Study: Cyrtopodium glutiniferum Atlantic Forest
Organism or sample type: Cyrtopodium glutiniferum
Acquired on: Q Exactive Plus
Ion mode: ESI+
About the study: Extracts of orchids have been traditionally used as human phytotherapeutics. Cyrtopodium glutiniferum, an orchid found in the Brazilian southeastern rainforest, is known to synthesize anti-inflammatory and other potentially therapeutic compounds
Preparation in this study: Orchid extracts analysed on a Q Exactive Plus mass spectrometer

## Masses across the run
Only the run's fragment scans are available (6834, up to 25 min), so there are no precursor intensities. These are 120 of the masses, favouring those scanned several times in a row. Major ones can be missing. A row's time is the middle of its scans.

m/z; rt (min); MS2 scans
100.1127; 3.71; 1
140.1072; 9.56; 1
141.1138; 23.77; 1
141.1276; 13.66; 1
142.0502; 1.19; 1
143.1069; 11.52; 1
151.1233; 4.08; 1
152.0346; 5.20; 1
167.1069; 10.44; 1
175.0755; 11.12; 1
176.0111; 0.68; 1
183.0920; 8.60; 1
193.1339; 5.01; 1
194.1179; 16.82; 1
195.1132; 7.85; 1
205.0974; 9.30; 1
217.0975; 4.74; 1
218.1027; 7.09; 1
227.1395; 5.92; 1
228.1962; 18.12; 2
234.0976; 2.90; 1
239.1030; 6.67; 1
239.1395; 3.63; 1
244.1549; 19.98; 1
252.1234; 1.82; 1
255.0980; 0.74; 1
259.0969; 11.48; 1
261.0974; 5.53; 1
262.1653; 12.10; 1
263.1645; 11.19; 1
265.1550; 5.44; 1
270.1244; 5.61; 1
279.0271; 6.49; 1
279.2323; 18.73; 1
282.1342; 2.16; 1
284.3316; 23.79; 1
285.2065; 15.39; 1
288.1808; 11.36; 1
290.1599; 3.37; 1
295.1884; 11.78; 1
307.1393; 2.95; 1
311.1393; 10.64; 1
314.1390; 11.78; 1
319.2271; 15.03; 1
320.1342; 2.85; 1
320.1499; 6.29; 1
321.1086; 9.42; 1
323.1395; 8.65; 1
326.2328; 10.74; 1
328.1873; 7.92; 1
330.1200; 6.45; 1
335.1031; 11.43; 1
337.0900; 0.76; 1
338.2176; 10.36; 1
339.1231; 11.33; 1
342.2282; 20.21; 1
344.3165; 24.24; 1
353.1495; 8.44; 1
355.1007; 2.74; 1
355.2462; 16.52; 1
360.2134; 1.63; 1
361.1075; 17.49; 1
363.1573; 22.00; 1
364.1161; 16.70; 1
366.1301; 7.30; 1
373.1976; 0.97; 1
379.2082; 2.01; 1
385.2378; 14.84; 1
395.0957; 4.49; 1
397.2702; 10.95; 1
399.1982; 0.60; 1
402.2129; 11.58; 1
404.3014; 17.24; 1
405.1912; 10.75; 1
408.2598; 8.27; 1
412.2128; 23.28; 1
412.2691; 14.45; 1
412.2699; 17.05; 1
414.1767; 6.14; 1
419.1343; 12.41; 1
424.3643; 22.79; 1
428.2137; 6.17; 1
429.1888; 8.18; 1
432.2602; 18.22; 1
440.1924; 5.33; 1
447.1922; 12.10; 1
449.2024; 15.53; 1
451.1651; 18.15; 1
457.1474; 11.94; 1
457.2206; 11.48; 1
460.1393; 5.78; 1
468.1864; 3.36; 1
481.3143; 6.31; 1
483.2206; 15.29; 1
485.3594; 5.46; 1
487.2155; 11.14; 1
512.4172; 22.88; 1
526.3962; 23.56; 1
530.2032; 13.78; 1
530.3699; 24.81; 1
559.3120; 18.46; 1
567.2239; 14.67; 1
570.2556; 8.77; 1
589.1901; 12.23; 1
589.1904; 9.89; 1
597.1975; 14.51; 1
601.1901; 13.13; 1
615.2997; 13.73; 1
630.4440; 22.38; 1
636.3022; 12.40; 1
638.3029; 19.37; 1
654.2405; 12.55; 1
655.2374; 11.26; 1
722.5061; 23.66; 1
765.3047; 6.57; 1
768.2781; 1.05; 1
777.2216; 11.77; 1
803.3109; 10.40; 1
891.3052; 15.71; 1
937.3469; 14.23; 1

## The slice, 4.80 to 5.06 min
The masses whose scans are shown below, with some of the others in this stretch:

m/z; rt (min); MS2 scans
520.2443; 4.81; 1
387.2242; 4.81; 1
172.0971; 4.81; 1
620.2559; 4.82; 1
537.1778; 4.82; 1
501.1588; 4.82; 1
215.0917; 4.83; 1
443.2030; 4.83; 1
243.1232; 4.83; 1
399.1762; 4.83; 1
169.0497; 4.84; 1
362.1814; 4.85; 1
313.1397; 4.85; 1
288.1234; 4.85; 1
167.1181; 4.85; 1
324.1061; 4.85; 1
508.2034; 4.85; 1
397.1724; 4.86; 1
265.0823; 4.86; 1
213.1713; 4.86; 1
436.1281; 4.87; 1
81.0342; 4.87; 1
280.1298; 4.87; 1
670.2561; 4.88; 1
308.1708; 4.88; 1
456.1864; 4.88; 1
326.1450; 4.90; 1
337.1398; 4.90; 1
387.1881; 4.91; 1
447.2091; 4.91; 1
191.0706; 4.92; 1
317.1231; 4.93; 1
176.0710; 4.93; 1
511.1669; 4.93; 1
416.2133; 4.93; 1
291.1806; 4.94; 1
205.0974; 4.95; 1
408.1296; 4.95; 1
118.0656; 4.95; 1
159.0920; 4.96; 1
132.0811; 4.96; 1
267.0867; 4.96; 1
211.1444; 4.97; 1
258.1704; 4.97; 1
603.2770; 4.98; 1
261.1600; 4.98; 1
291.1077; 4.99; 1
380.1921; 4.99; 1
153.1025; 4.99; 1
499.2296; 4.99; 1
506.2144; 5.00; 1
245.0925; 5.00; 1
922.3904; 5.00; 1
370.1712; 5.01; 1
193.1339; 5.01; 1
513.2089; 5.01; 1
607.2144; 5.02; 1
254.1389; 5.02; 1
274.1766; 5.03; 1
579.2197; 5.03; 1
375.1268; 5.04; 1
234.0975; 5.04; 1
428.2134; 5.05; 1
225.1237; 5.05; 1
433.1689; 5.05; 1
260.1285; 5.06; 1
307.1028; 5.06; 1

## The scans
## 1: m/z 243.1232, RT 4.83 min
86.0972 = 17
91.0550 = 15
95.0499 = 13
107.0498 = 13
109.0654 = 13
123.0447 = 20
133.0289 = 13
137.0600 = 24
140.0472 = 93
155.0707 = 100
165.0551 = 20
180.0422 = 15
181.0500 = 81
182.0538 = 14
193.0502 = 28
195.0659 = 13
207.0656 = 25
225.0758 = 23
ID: Small ions: 155.0707 C8H11O3+, 123.0447 C7H7O2+, 109.0654 C7H9O+, 107.0498 C7H7O+, 95.0499 C6H7O+, 91.0550 C7H7+, 86.0972 C5H12N+.

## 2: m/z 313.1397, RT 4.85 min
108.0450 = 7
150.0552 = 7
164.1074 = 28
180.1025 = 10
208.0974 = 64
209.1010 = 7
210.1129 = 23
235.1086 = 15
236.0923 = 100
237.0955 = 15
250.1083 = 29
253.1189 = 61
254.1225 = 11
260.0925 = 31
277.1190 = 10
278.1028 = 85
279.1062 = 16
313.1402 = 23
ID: Composition C14H21N2O6+; not identified further. (p = 0.99). Class: Carboxylic acids and derivatives.
Peak formulas, by exact mass: m/z 108.0450 C6H6NO+; m/z 150.0552 C8H8NO2+ (loss of C6H13NO4); m/z 164.1074 C10H14NO+ (loss of C4H7NO5); m/z 180.1025 C10H14NO2+ (loss of C4H7NO4); m/z 208.0974 C11H14NO3+ (loss of C3H7NO3); m/z 210.1129 C11H16NO3+ (loss of C3H5NO3); m/z 235.1086 C12H15N2O3+ (loss of C2H6O3); m/z 236.0923 C12H14NO4+ (loss of C2H7NO2); m/z 250.1083 C13H16NO4+ (loss of CH5NO2); m/z 253.1189 C12H17N2O4+ (loss of C2H4O2); m/z 260.0925 C14H14NO4+ (loss of 2 H2O + NH3); m/z 277.1190 C14H17N2O4+ (loss of 2 H2O); m/z 278.1028 C14H16NO5+ (loss of H2O + NH3); m/z 313.1402 C14H21N2O6+ precursor

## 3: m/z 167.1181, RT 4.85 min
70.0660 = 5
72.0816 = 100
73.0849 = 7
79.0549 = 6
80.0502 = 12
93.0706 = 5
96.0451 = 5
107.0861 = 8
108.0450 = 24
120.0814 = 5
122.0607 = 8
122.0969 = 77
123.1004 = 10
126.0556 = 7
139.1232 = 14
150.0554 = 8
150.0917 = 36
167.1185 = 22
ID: C9H15N2O+; most likely C9H14N2O as [M+H]+. No structure assigned. (p = 0.78).
Peak formulas, by exact mass: m/z 70.0660 C4H8N+ (loss of C5H7NO); m/z 72.0816 C4H10N+ (loss of C5H5NO); m/z 79.0549 C6H7+ (loss of C3H8N2O); m/z 80.0502 C5H6N+ (loss of C4H9NO); m/z 93.0706 C7H9+ (loss of C2H6N2O); m/z 96.0451 C5H6NO+ (loss of C4H9N); m/z 107.0861 C8H11+ (loss of CH4N2O); m/z 108.0450 C6H6NO+ (loss of C3H9N); m/z 120.0814 C8H10N+ (loss of CH5NO); m/z 122.0607 C7H8NO+ (loss of C2H7N); m/z 122.0969 C8H12N+ (loss of CH3NO); m/z 139.1232 C8H15N2+ (loss of CO); m/z 150.0917 C9H12NO+ (loss of NH3); m/z 167.1185 C9H15N2O+ precursor

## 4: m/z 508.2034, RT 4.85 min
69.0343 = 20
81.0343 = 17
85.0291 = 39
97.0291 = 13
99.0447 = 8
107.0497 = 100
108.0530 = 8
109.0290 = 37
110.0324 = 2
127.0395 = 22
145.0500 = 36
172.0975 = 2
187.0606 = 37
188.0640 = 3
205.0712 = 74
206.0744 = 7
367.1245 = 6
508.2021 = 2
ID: C21H34NO13+; most likely C21H30O13 as [M+NH4]+. No structure assigned. (p = 1.00).
Peak formulas, by exact mass: m/z 69.0343 C4H5O+; m/z 81.0343 C5H5O+; m/z 85.0291 C4H5O2+; m/z 97.0291 C5H5O2+; m/z 99.0447 C5H7O2+; m/z 107.0497 C7H7O+; m/z 109.0290 C6H5O2+; m/z 127.0395 C6H7O3+; m/z 145.0500 C6H9O4+; m/z 187.0606 C8H11O5+; m/z 205.0712 C8H13O6+; m/z 367.1245 C14H23O11+ (loss of C7H11NO2); m/z 508.2021 C21H34NO13+ precursor

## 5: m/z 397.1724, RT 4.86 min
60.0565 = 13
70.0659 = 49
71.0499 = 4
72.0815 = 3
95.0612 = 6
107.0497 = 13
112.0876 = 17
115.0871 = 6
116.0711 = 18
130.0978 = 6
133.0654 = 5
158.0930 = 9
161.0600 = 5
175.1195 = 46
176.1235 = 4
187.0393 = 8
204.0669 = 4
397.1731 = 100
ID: C17H25N4O7+; most likely C17H24N4O7 as [M+H]+. No structure assigned. (p = 0.98). Class: Carboxylic acids and derivatives.
Structure candidates for C17H24N4O7 [M+H]+, most likely first: 0.18 N=C(N)NCCCC(NC(=O)C(O)(CC(=O)O)Cc1ccc(O)cc1)C(=O)O (in silico); 0.82 not listed
Peak formulas, by exact mass: m/z 70.0659 C4H8N+; m/z 71.0499 C4H7O+; m/z 72.0815 C4H10N+; m/z 95.0612 C5H7N2+; m/z 107.0497 C7H7O+; m/z 112.0876 C5H10N3+; m/z 115.0871 C5H11N2O+; m/z 116.0711 C5H10NO2+; m/z 130.0978 C5H12N3O+; m/z 133.0654 C9H9O+; m/z 158.0930 C6H12N3O2+; m/z 161.0600 C10H9O2+; m/z 175.1195 C6H15N4O2+; m/z 187.0393 C11H7O3+; m/z 204.0669 C11H10NO3+ (loss of C6H15N3O4); m/z 397.1731 C17H25N4O7+ precursor

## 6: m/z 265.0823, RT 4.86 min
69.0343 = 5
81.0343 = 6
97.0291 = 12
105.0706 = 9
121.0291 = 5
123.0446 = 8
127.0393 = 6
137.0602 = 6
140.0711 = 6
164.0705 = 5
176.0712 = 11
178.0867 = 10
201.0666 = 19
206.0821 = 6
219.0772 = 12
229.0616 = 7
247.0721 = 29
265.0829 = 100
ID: Composition C12H13N2O5+; not identified further. (p = 0.99).
Peak formulas, by exact mass: m/z 69.0343 C4H5O+ (loss of C8H8N2O4); m/z 81.0343 C5H5O+ (loss of C7H8N2O4); m/z 97.0291 C5H5O2+ (loss of C7H8N2O3); m/z 105.0706 C8H9+ (loss of C4H4N2O5); m/z 121.0291 C7H5O2+ (loss of C5H8N2O3); m/z 123.0446 C7H7O2+ (loss of C5H6N2O3); m/z 127.0393 C6H7O3+ (loss of C6H6N2O2); m/z 137.0602 C8H9O2+ (loss of C4H4N2O3); m/z 140.0711 C7H10NO2+ (loss of C5H3NO3); m/z 164.0705 C9H10NO2+ (loss of C3H3NO3); m/z 176.0712 C10H10NO2+ (loss of C2H3NO3); m/z 178.0867 C10H12NO2+ (loss of C2HNO3); m/z 201.0666 C11H9N2O2+ (loss of CH2O2 + H2O); m/z 206.0821 C11H12NO3+ (loss of CHNO2); m/z 219.0772 C11H11N2O3+ (loss of CH2O2); m/z 229.0616 C12H9N2O3+ (loss of 2 H2O); m/z 247.0721 C12H11N2O4+ (loss of H2O); m/z 265.0829 C12H13N2O5+ precursor

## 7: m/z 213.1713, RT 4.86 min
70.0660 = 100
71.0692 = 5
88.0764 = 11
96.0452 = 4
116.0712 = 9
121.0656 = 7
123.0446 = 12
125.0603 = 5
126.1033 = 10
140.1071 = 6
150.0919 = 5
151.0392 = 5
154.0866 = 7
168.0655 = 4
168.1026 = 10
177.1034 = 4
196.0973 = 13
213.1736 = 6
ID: Ion formula probably C10H21N4O+. This ion alone may not settle the call. (p = 0.81).
Peak formulas, by exact mass: m/z 70.0660 C4H8N+ (loss of C6H13N3O); m/z 88.0764 C4H10NO+ (loss of C6H11N3); m/z 96.0452 C5H6NO+ (loss of C5H15N3); m/z 126.1033 C6H12N3+ (loss of C4H9NO); m/z 140.1071 C8H14NO+ (loss of C2H7N3); m/z 213.1736 C10H21N4O+ precursor

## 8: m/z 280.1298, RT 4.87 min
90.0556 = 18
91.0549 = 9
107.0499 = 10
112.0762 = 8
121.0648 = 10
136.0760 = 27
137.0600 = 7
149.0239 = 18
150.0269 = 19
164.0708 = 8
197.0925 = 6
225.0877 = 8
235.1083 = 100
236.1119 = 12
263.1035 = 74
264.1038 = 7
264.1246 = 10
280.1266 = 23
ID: Composition C13H18N3O4+; not identified further. (p = 0.99).
Peak formulas, by exact mass: m/z 90.0556 C3H8NO2+ (loss of C10H10N2O2); m/z 91.0549 C7H7+ (loss of C6H11N3O4); m/z 107.0499 C7H7O+ (loss of C6H11N3O3); m/z 112.0762 C6H10NO+ (loss of C7H8N2O3); m/z 121.0648 C8H9O+ (loss of C5H9N3O3); m/z 136.0760 C8H10NO+ (loss of C5H8N2O3); m/z 137.0600 C8H9O2+ (loss of C5H9N3O2); m/z 149.0239 C8H5O3+ (loss of C5H13N3O); m/z 164.0708 C9H10NO2+ (loss of C4H8N2O2); m/z 197.0925 C9H13N2O3+ (loss of C4H5NO); m/z 225.0877 C10H13N2O4+ (loss of C3H5N); m/z 235.1083 C12H15N2O3+ (loss of CH3NO); m/z 263.1035 C13H15N2O4+ (loss of NH3)

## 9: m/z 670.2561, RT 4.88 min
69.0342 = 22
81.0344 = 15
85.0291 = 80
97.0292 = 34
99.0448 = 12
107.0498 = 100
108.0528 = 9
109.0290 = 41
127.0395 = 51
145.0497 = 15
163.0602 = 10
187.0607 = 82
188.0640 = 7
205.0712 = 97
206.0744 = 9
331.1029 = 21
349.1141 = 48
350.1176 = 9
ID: C27H44NO18+; most likely C27H40O18 as [M+NH4]+. No structure assigned. (p = 0.99). Class: Organooxygen compounds.
Peak formulas, by exact mass: m/z 69.0342 C4H5O+; m/z 81.0344 C5H5O+; m/z 85.0291 C4H5O2+; m/z 97.0292 C5H5O2+; m/z 99.0448 C5H7O2+; m/z 107.0498 C7H7O+; m/z 109.0290 C6H5O2+; m/z 127.0395 C6H7O3+; m/z 145.0497 C6H9O4+; m/z 163.0602 C6H11O5+; m/z 187.0607 C8H11O5+; m/z 205.0712 C8H13O6+; m/z 349.1141 C14H21O10+

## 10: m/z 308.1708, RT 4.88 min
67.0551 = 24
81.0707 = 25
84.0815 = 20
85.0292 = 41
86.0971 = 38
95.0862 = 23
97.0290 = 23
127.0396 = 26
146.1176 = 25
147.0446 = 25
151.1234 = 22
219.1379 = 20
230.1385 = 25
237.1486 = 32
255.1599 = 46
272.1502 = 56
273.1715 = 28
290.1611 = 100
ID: C13H26NO7+; most likely C13H25NO7 as [M+H]+. No structure assigned. (p = 0.93).
Peak formulas, by exact mass: m/z 67.0551 C5H7+; m/z 81.0707 C6H9+; m/z 84.0815 C5H10N+; m/z 85.0292 C4H5O2+; m/z 86.0971 C5H12N+; m/z 95.0862 C7H11+; m/z 97.0290 C5H5O2+; m/z 127.0396 C6H7O3+; m/z 146.1176 C7H16NO2+ (loss of C6H10O5); m/z 147.0446 C9H7O2+; m/z 272.1502 C13H22NO5+ (loss of 2 H2O); m/z 290.1611 C13H24NO6+ (loss of H2O)

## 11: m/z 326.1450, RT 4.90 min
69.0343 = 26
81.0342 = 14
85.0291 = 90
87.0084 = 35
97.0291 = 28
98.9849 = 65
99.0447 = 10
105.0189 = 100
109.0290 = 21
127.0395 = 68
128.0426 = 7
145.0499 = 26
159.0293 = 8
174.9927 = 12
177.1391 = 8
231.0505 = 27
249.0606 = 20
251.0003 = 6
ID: C12H24NO9+; most likely C12H20O9 as [M+NH4]+. No structure assigned. (p = 0.95). Class: Organooxygen compounds.
Structure candidates for C12H20O9 [M+NH4]+, most likely first: 0.15 CC(C)OC1OC(COC(=O)CC(=O)O)C(O)C(O)C1O (in silico); 0.07 CCCOC1OC(COC(=O)CC(=O)O)C(O)C(O)C1O (in silico); 0.78 not listed
Peak formulas, by exact mass: m/z 69.0343 C4H5O+; m/z 81.0342 C5H5O+; m/z 85.0291 C4H5O2+; m/z 87.0084 C3H3O3+; m/z 97.0291 C5H5O2+; m/z 99.0447 C5H7O2+; m/z 105.0189 C3H5O4+; m/z 109.0290 C6H5O2+; m/z 127.0395 C6H7O3+; m/z 145.0499 C6H9O4+ (loss of C6H15NO5); m/z 159.0293 C6H7O5+; m/z 231.0505 C9H11O7+

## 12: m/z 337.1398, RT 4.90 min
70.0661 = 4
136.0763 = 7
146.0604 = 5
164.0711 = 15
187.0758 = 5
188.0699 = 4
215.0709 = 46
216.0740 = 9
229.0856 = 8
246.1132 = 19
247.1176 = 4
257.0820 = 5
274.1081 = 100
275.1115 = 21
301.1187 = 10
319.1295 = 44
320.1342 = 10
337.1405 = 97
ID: Ion formula probably C16H21N2O6+. (p = 0.66).
Peak formulas, by exact mass: m/z 136.0763 C8H10NO+; m/z 146.0604 C9H8NO+ (loss of C7H13NO5); m/z 164.0711 C9H10NO2+ (loss of C7H11NO4); m/z 187.0758 C12H11O2+ (loss of C4H10N2O4); m/z 215.0709 C13H11O3+ (loss of C3H10N2O3); m/z 246.1132 C14H16NO3+ (loss of C2H5NO3); m/z 257.0820 C15H13O4+; m/z 274.1081 C15H16NO4+ (loss of CH5NO2); m/z 319.1295 C16H19N2O5+ (loss of H2O); m/z 337.1405 C16H21N2O6+ precursor

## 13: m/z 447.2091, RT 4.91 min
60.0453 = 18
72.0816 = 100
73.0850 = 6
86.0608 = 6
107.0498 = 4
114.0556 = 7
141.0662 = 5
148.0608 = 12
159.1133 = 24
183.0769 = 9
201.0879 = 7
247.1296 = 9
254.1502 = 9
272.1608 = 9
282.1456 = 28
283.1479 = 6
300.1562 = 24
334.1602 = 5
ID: C18H31N4O9+; most likely C18H30N4O9 as [M+H]+. No structure assigned. (p = 1.00). Class: Carboxylic acids and derivatives.
Structure candidates for C18H30N4O9 [M+H]+, most likely first: 0.14 CC(=O)NC(C)C(=O)NC(CO)C(=O)NC(C(=O)NC(CCC(=O)O)C(=O)O)C(C)C (in silico); 0.86 not listed
Peak formulas, by exact mass: m/z 60.0453 C2H6NO+; m/z 72.0816 C4H10N+; m/z 86.0608 C4H8NO+; m/z 107.0498 C7H7O+; m/z 114.0556 C5H8NO2+; m/z 141.0662 C6H9N2O2+; m/z 148.0608 C5H10NO4+; m/z 159.1133 C7H15N2O2+; m/z 183.0769 C8H11N2O3+; m/z 201.0879 C8H13N2O4+; m/z 247.1296 C10H19N2O5+; m/z 254.1502 C12H20N3O3+ (loss of C6H11NO6); m/z 282.1456 C13H20N3O4+ (loss of C5H11NO5); m/z 300.1562 C13H22N3O5+ (loss of C5H9NO4)

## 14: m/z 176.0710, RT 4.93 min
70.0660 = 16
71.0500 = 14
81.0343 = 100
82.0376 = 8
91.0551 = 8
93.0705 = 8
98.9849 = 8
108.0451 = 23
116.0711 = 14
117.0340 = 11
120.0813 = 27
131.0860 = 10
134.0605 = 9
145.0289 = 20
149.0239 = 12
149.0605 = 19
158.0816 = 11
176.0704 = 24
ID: Composition C10H10NO2+; not identified further. (p = 1.00).
Peak formulas, by exact mass: m/z 71.0500 C4H7O+ (loss of C6H3NO); m/z 81.0343 C5H5O+ (loss of C5H5NO); m/z 91.0551 C7H7+ (loss of C3H3NO2); m/z 93.0705 C7H9+ (loss of C3HNO2); m/z 108.0451 C6H6NO+ (loss of C4H4O); m/z 117.0340 C8H5O+ (loss of C2H5NO); m/z 120.0813 C8H10N+ (loss of C2O2); m/z 134.0605 C8H8NO+ (loss of C2H2O); m/z 145.0289 C9H5O2+ (loss of CH5N); m/z 149.0605 C9H9O2+ (loss of HCN); m/z 176.0704 C10H10NO2+ precursor

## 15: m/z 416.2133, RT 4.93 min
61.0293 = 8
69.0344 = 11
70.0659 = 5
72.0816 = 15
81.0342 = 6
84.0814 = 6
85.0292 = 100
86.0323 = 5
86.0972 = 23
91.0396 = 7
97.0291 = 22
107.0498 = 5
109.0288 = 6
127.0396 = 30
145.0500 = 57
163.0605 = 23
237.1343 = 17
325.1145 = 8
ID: Composition C16H34NO11+; not identified further. (p = 0.99).
Peak formulas, by exact mass: m/z 61.0293 C2H5O2+; m/z 69.0344 C4H5O+; m/z 81.0342 C5H5O+; m/z 85.0292 C4H5O2+; m/z 91.0396 C3H7O3+; m/z 97.0291 C5H5O2+; m/z 107.0498 C7H7O+; m/z 109.0288 C6H5O2+; m/z 127.0396 C6H7O3+; m/z 145.0500 C6H9O4+; m/z 163.0605 C6H11O5+; m/z 237.1343 C10H21O6+ (loss of C6H13NO5)

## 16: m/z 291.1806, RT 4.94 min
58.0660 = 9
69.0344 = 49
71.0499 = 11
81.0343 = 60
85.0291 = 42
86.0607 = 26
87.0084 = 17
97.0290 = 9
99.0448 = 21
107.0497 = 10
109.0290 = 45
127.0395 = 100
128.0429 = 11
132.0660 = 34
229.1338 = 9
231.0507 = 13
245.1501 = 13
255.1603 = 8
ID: C14H27O6+; most likely C14H26O6 as [M+H]+. No structure assigned. (p = 0.93).
Peak formulas, by exact mass: m/z 69.0344 C4H5O+; m/z 71.0499 C4H7O+; m/z 81.0343 C5H5O+; m/z 85.0291 C4H5O2+; m/z 87.0084 C3H3O3+; m/z 97.0290 C5H5O2+; m/z 99.0448 C5H7O2+ (loss of C9H20O4); m/z 107.0497 C7H7O+; m/z 109.0290 C6H5O2+; m/z 127.0395 C6H7O3+; m/z 255.1603 C14H23O4+ (loss of 2 H2O)

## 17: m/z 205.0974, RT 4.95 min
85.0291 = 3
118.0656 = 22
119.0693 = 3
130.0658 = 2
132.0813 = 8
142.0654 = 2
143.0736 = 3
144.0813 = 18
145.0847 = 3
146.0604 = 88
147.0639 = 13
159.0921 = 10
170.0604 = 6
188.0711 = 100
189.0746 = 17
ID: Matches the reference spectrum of Tryptophan. Formula C11H12N2O2, ion [M+H]+, structure NC(Cc1c[nH]c2ccccc12)C(=O)O. The isomer O=C(O)CNCc1c[nH]c2ccccc12 fits about as well. (Organoheterocyclic compounds / Indoles and derivatives).
Peak formulas, by exact mass: m/z 118.0656 C8H8N+ (loss of C3H5NO2); m/z 130.0658 C9H8N+ (loss of C2H5NO2); m/z 132.0813 C9H10N+ (loss of C2H3NO2); m/z 142.0654 C10H8N+ (loss of CH5NO2); m/z 144.0813 C10H10N+ (loss of CH3NO2); m/z 146.0604 C9H8NO+ (loss of C2H5NO); m/z 159.0921 C10H11N2+ (loss of CH2O2); m/z 170.0604 C11H8NO+ (loss of H2O + NH3); m/z 188.0711 C11H10NO2+ (loss of NH3)

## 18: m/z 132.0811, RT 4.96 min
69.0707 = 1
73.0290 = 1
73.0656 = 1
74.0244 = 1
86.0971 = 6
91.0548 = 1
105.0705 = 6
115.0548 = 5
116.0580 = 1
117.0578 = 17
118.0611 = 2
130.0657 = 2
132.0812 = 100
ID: Composition C9H10N+; not identified further. (p = 1.00). Class: Indoles and derivatives.
Peak formulas, by exact mass: m/z 91.0548 C7H7+ (loss of C2H3N); m/z 105.0705 C8H9+ (loss of HCN); m/z 115.0548 C9H7+ (loss of NH3); m/z 117.0578 C8H7N+•; m/z 132.0812 C9H10N+ precursor

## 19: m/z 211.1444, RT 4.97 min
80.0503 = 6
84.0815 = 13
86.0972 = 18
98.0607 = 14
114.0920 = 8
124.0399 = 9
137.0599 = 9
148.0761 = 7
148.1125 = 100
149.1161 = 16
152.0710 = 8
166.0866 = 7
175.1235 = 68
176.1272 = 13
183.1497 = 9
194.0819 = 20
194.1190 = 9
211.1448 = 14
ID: Composition C11H19N2O2+; not identified further. (p = 1.00).
Peak formulas, by exact mass: m/z 80.0503 C5H6N+ (loss of C6H13NO2); m/z 84.0815 C5H10N+ (loss of C6H9NO2); m/z 86.0972 C5H12N+ (loss of C6H7NO2); m/z 98.0607 C5H8NO+ (loss of C6H11NO); m/z 114.0920 C6H12NO+ (loss of C5H7NO); m/z 124.0399 C6H6NO2+ (loss of C5H13N); m/z 137.0599 C8H9O2+ (loss of C3H10N2); m/z 148.0761 C9H10NO+; m/z 148.1125 C10H14N+ (loss of CH5NO2); m/z 152.0710 C8H10NO2+ (loss of C3H9N); m/z 166.0866 C9H12NO2+ (loss of C2H7N); m/z 175.1235 C11H15N2+ (loss of 2 H2O); m/z 183.1497 C10H19N2O+ (loss of CO); m/z 194.1190 C11H16NO2+ (loss of NH3); m/z 211.1448 C11H19N2O2+ precursor

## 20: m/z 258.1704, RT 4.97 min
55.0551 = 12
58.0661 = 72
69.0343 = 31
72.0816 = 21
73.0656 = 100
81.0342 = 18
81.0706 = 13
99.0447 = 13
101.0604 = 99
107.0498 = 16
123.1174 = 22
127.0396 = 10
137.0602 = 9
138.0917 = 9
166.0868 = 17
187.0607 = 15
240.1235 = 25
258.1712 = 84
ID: Composition C13H24NO4+; not identified further. (p = 0.99).
Peak formulas, by exact mass: m/z 55.0551 C4H7+; m/z 58.0661 C3H8N+; m/z 69.0343 C4H5O+ (loss of C9H19NO3); m/z 72.0816 C4H10N+ (loss of C9H14O4); m/z 73.0656 C4H9O+ (loss of C9H15NO3); m/z 81.0342 C5H5O+ (loss of C8H19NO3); m/z 81.0706 C6H9+ (loss of C7H15NO4); m/z 99.0447 C5H7O2+ (loss of C8H17NO2); m/z 101.0604 C5H9O2+ (loss of C8H15NO2); m/z 107.0498 C7H7O+; m/z 123.1174 C9H15+ (loss of C4H9NO4); m/z 127.0396 C6H7O3+ (loss of C7H17NO); m/z 137.0602 C8H9O2+; m/z 138.0917 C8H12NO+ (loss of C5H12O3); m/z 258.1712 C13H24NO4+ precursor

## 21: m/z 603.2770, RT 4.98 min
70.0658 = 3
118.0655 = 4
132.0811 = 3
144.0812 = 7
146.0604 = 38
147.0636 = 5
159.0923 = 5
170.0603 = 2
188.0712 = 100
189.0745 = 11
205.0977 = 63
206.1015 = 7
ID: Small ions: 146.0604 C9H8NO+, 144.0812 C10H10N+.

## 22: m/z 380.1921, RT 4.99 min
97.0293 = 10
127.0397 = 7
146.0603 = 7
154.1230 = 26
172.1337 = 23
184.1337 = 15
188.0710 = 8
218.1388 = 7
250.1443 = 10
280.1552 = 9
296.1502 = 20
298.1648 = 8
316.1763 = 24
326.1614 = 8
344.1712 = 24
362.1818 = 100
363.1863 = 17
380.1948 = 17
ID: C16H30NO9+; most likely C16H29NO9 as [M+H]+. No structure assigned. (p = 0.99). Class: Carboxylic acids and derivatives.
Peak formulas, by exact mass: m/z 97.0293 C5H5O2+; m/z 127.0397 C6H7O3+; m/z 146.0603 C9H8NO+; m/z 154.1230 C9H16NO+; m/z 172.1337 C9H18NO2+; m/z 184.1337 C10H18NO2+ (loss of C6H12O7); m/z 188.0710 C11H10NO2+; m/z 250.1443 C14H20NO3+; m/z 280.1552 C15H22NO4+; m/z 296.1502 C15H22NO5+; m/z 316.1763 C15H26NO6+ (loss of CH2O2 + H2O); m/z 326.1614 C16H24NO6+ (loss of 3 H2O); m/z 344.1712 C16H26NO7+ (loss of 2 H2O); m/z 362.1818 C16H28NO8+ (loss of H2O); m/z 380.1948 C16H30NO9+ precursor

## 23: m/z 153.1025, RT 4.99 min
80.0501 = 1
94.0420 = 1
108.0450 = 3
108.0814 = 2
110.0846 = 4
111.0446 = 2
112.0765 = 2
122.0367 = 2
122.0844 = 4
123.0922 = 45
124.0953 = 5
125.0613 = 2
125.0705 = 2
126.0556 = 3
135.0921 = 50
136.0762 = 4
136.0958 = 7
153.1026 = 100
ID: Composition C8H13N2O+; not identified further. (p = 1.00).
Peak formulas, by exact mass: m/z 108.0450 C6H6NO+ (loss of C2H7N); m/z 108.0814 C7H10N+ (loss of CH3NO); m/z 123.0922 C7H11N2+ (loss of CH2O); m/z 135.0921 C8H11N2+ (loss of H2O); m/z 136.0762 C8H10NO+ (loss of NH3); m/z 153.1026 C8H13N2O+ precursor

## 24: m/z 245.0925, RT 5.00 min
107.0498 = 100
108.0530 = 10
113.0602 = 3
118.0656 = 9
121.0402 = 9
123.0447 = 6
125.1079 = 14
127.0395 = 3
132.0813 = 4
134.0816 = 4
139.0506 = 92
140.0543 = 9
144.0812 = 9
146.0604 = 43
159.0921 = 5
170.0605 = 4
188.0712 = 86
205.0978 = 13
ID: Composition C13H13N2O3+; not identified further. (p = 0.99).
Peak formulas, by exact mass: m/z 107.0498 C7H7O+ (loss of C6H6N2O2); m/z 118.0656 C8H8N+ (loss of C5H5NO3); m/z 121.0402 C6H5N2O+ (loss of C7H8O2); m/z 123.0447 C7H7O2+ (loss of C6H6N2O); m/z 132.0813 C9H10N+ (loss of C4H3NO3); m/z 139.0506 C6H7N2O2+ (loss of C7H6O); m/z 144.0812 C10H10N+ (loss of C3H3NO3); m/z 146.0604 C9H8NO+ (loss of C4H5NO2); m/z 159.0921 C10H11N2+ (loss of C3H2O3); m/z 188.0712 C11H10NO2+ (loss of C2H3NO)

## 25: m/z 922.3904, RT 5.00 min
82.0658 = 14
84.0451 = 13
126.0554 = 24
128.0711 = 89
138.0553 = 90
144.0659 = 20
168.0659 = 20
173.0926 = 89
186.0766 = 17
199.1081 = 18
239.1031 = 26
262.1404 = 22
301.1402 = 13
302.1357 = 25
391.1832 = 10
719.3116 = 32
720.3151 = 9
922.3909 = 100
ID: Formula C37H59N7O20, ion [M+H]+. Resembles (NAG)(anNAM)-AemA (CC(=O)NC1C(OC2C3COC(O3)C(NC(C)=O)C2OC(C)C(=O)NC(C)C(=O)NC(CCC(=O)NC(CCCC(N)C(=O)O)C(=O)NC(C)C(=O)O)C(=O)O)OC(CO)C(O)C1O) but not peak for peak; possibly an isomer. Belongs to Carboxylic acids and derivatives.
Peak formulas, by exact mass: m/z 126.0554 C6H8NO2+; m/z 128.0711 C6H10NO2+; m/z 138.0553 C7H8NO2+; m/z 144.0659 C6H10NO3+; m/z 168.0659 C8H10NO3+; m/z 173.0926 C7H13N2O3+; m/z 186.0766 C8H12NO4+; m/z 199.1081 C9H15N2O3+; m/z 239.1031 C11H15N2O4+; m/z 262.1404 C10H20N3O5+; m/z 301.1402 C13H21N2O6+; m/z 302.1357 C12H20N3O6+; m/z 922.3909 C37H60N7O20+ precursor

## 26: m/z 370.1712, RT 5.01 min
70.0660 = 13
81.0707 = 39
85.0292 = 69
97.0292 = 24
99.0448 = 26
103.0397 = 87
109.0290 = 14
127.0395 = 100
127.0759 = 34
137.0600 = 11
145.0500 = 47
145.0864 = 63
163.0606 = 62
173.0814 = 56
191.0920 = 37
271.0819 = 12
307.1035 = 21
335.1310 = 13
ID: C14H28NO10+; most likely C14H24O10 as [M+NH4]+. No structure assigned. (p = 0.99).
Peak formulas, by exact mass: m/z 81.0707 C6H9+; m/z 85.0292 C4H5O2+; m/z 97.0292 C5H5O2+; m/z 99.0448 C5H7O2+; m/z 103.0397 C4H7O3+; m/z 109.0290 C6H5O2+; m/z 127.0395 C6H7O3+; m/z 127.0759 C7H11O2+; m/z 137.0600 C8H9O2+; m/z 145.0500 C6H9O4+; m/z 145.0864 C7H13O3+; m/z 163.0606 C6H11O5+; m/z 173.0814 C8H13O4+ (loss of C6H15NO6); m/z 191.0920 C8H15O5+ (loss of C6H13NO5); m/z 271.0819 C12H15O7+; m/z 307.1035 C12H19O9+

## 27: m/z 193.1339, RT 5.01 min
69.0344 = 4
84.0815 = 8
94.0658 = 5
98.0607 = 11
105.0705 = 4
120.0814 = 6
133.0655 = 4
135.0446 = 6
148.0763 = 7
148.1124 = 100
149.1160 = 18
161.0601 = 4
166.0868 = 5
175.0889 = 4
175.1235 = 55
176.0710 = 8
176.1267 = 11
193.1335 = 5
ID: Composition C11H17N2O+; not identified further. (p = 0.99).
Peak formulas, by exact mass: m/z 69.0344 C4H5O+ (loss of C7H12N2); m/z 84.0815 C5H10N+ (loss of C6H7NO); m/z 94.0658 C6H8N+ (loss of C5H9NO); m/z 98.0607 C5H8NO+ (loss of C6H9N); m/z 120.0814 C8H10N+ (loss of C3H7NO); m/z 148.0763 C9H10NO+ (loss of C2H7N); m/z 148.1124 C10H14N+ (loss of CH3NO); m/z 175.1235 C11H15N2+ (loss of H2O); m/z 193.1335 C11H17N2O+ precursor

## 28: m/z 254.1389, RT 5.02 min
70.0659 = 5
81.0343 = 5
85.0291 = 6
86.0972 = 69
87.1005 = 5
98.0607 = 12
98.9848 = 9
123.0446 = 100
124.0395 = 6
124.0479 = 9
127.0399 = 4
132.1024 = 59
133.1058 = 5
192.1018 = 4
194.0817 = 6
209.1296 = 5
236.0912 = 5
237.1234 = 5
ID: C13H20NO4+; most likely C13H19NO4 as [M+H]+. No structure assigned. (p = 0.99). Class: Carboxylic acids and derivatives.
Peak formulas, by exact mass: m/z 70.0659 C4H8N+ (loss of C9H12O4); m/z 81.0343 C5H5O+ (loss of C8H15NO3); m/z 85.0291 C4H5O2+ (loss of C9H15NO2); m/z 86.0972 C5H12N+ (loss of C8H8O4); m/z 98.0607 C5H8NO+ (loss of C8H12O3); m/z 123.0446 C7H7O2+ (loss of C6H13NO2); m/z 124.0395 C6H6NO2+ (loss of C7H14O2); m/z 127.0399 C6H7O3+ (loss of C7H13NO); m/z 132.1024 C6H14NO2+ (loss of C7H6O2); m/z 194.0817 C10H12NO3+ (loss of C3H8O)

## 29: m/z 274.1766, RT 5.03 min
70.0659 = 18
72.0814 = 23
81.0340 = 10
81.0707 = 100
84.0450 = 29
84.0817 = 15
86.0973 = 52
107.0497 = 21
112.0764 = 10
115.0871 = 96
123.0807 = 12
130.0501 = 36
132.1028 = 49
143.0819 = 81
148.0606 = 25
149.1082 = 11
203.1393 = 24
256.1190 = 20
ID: C12H24N3O4+; most likely C12H23N3O4 as [M+H]+. No structure assigned. (p = 0.98).
Peak formulas, by exact mass: m/z 70.0659 C4H8N+; m/z 72.0814 C4H10N+; m/z 81.0340 C5H5O+ (loss of C7H19N3O3); m/z 81.0707 C6H9+ (loss of C6H15N3O4); m/z 84.0450 C4H6NO+ (loss of C8H18N2O3); m/z 84.0817 C5H10N+ (loss of C7H14N2O4); m/z 86.0973 C5H12N+ (loss of C7H12N2O4); m/z 107.0497 C7H7O+; m/z 112.0764 C6H10NO+ (loss of C6H14N2O3); m/z 115.0871 C5H11N2O+ (loss of C7H13NO3); m/z 123.0807 C8H11O+ (loss of C4H13N3O3); m/z 130.0501 C5H8NO3+ (loss of C7H16N2O); m/z 132.1028 C6H14NO2+ (loss of C6H10N2O2); m/z 143.0819 C6H11N2O2+ (loss of C6H13NO2); m/z 148.0606 C5H10NO4+ (loss of C7H14N2); m/z 149.1082 C9H13N2+; m/z 203.1393 C9H19N2O3+ (loss of C3H5NO)

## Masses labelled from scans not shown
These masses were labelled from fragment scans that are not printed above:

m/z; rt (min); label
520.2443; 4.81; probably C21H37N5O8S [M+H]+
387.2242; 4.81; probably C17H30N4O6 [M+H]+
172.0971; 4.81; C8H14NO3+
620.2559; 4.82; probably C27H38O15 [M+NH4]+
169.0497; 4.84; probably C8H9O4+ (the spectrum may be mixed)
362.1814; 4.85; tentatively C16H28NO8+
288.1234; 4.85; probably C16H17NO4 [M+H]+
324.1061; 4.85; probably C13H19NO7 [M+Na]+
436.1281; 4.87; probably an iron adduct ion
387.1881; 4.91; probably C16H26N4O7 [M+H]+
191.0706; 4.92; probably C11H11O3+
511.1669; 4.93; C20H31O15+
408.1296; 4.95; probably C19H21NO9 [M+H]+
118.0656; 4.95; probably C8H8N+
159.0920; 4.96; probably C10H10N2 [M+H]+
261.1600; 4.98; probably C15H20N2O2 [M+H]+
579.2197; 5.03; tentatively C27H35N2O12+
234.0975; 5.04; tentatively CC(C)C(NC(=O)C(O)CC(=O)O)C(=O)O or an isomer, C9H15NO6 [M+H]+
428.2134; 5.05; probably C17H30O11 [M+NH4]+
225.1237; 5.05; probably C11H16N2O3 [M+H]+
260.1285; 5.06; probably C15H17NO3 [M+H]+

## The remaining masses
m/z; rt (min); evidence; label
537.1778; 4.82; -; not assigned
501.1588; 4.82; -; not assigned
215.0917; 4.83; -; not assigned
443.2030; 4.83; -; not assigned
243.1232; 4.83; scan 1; not assigned
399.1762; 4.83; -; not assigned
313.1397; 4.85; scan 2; C14H21N2O6+
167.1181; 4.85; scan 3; probably C9H14N2O [M+H]+
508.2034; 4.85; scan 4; probably C21H30O13 [M+NH4]+
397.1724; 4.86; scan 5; probably C17H24N4O7 [M+H]+
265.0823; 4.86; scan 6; C12H13N2O5+
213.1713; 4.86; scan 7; tentatively C10H21N4O+
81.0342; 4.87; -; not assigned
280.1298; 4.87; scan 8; C13H18N3O4+
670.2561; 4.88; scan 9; probably C27H40O18 [M+NH4]+
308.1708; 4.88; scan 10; probably C13H25NO7 [M+H]+
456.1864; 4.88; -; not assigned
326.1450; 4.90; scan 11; probably C12H20O9 [M+NH4]+
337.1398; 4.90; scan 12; tentatively C16H21N2O6+
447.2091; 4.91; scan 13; probably C18H30N4O9 [M+H]+
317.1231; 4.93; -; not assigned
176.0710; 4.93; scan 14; C10H10NO2+
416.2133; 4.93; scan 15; C16H34NO11+
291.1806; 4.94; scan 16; probably C14H26O6 [M+H]+
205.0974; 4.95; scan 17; putatively Tryptophan or an isomer, C11H12N2O2 [M+H]+
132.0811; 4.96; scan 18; C9H10N+
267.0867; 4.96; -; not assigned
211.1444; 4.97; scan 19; C11H19N2O2+
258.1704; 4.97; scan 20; C13H24NO4+
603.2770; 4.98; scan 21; not assigned
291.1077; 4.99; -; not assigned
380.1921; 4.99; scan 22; probably C16H29NO9 [M+H]+
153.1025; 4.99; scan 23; C8H13N2O+
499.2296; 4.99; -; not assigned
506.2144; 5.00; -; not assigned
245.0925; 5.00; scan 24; C13H13N2O3+
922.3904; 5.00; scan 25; tentatively (NAG)(anNAM)-AemA or an isomer, C37H59N7O20 [M+H]+
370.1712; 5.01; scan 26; probably C14H24O10 [M+NH4]+
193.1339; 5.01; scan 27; C11H17N2O+
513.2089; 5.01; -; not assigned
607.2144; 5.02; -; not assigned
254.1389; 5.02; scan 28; probably C13H19NO4 [M+H]+
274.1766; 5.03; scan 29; probably C12H23N3O4 [M+H]+
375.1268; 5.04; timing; probably [M+Na]+ of the molecule that gives 370.1712 (C14H24O10)
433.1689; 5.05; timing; probably [M+Na]+ of the molecule that gives 428.2134 (C17H30O11)
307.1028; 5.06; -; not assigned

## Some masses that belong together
- At 5.01 min, 2 masses probably come from one molecule, C14H24O10: 370.1712 [M+NH4]+ and 375.1268 [M+Na]+.
- At 5.05 min, 2 masses probably come from one molecule, C17H30O11: 428.2134 [M+NH4]+ and 433.1689 [M+Na]+.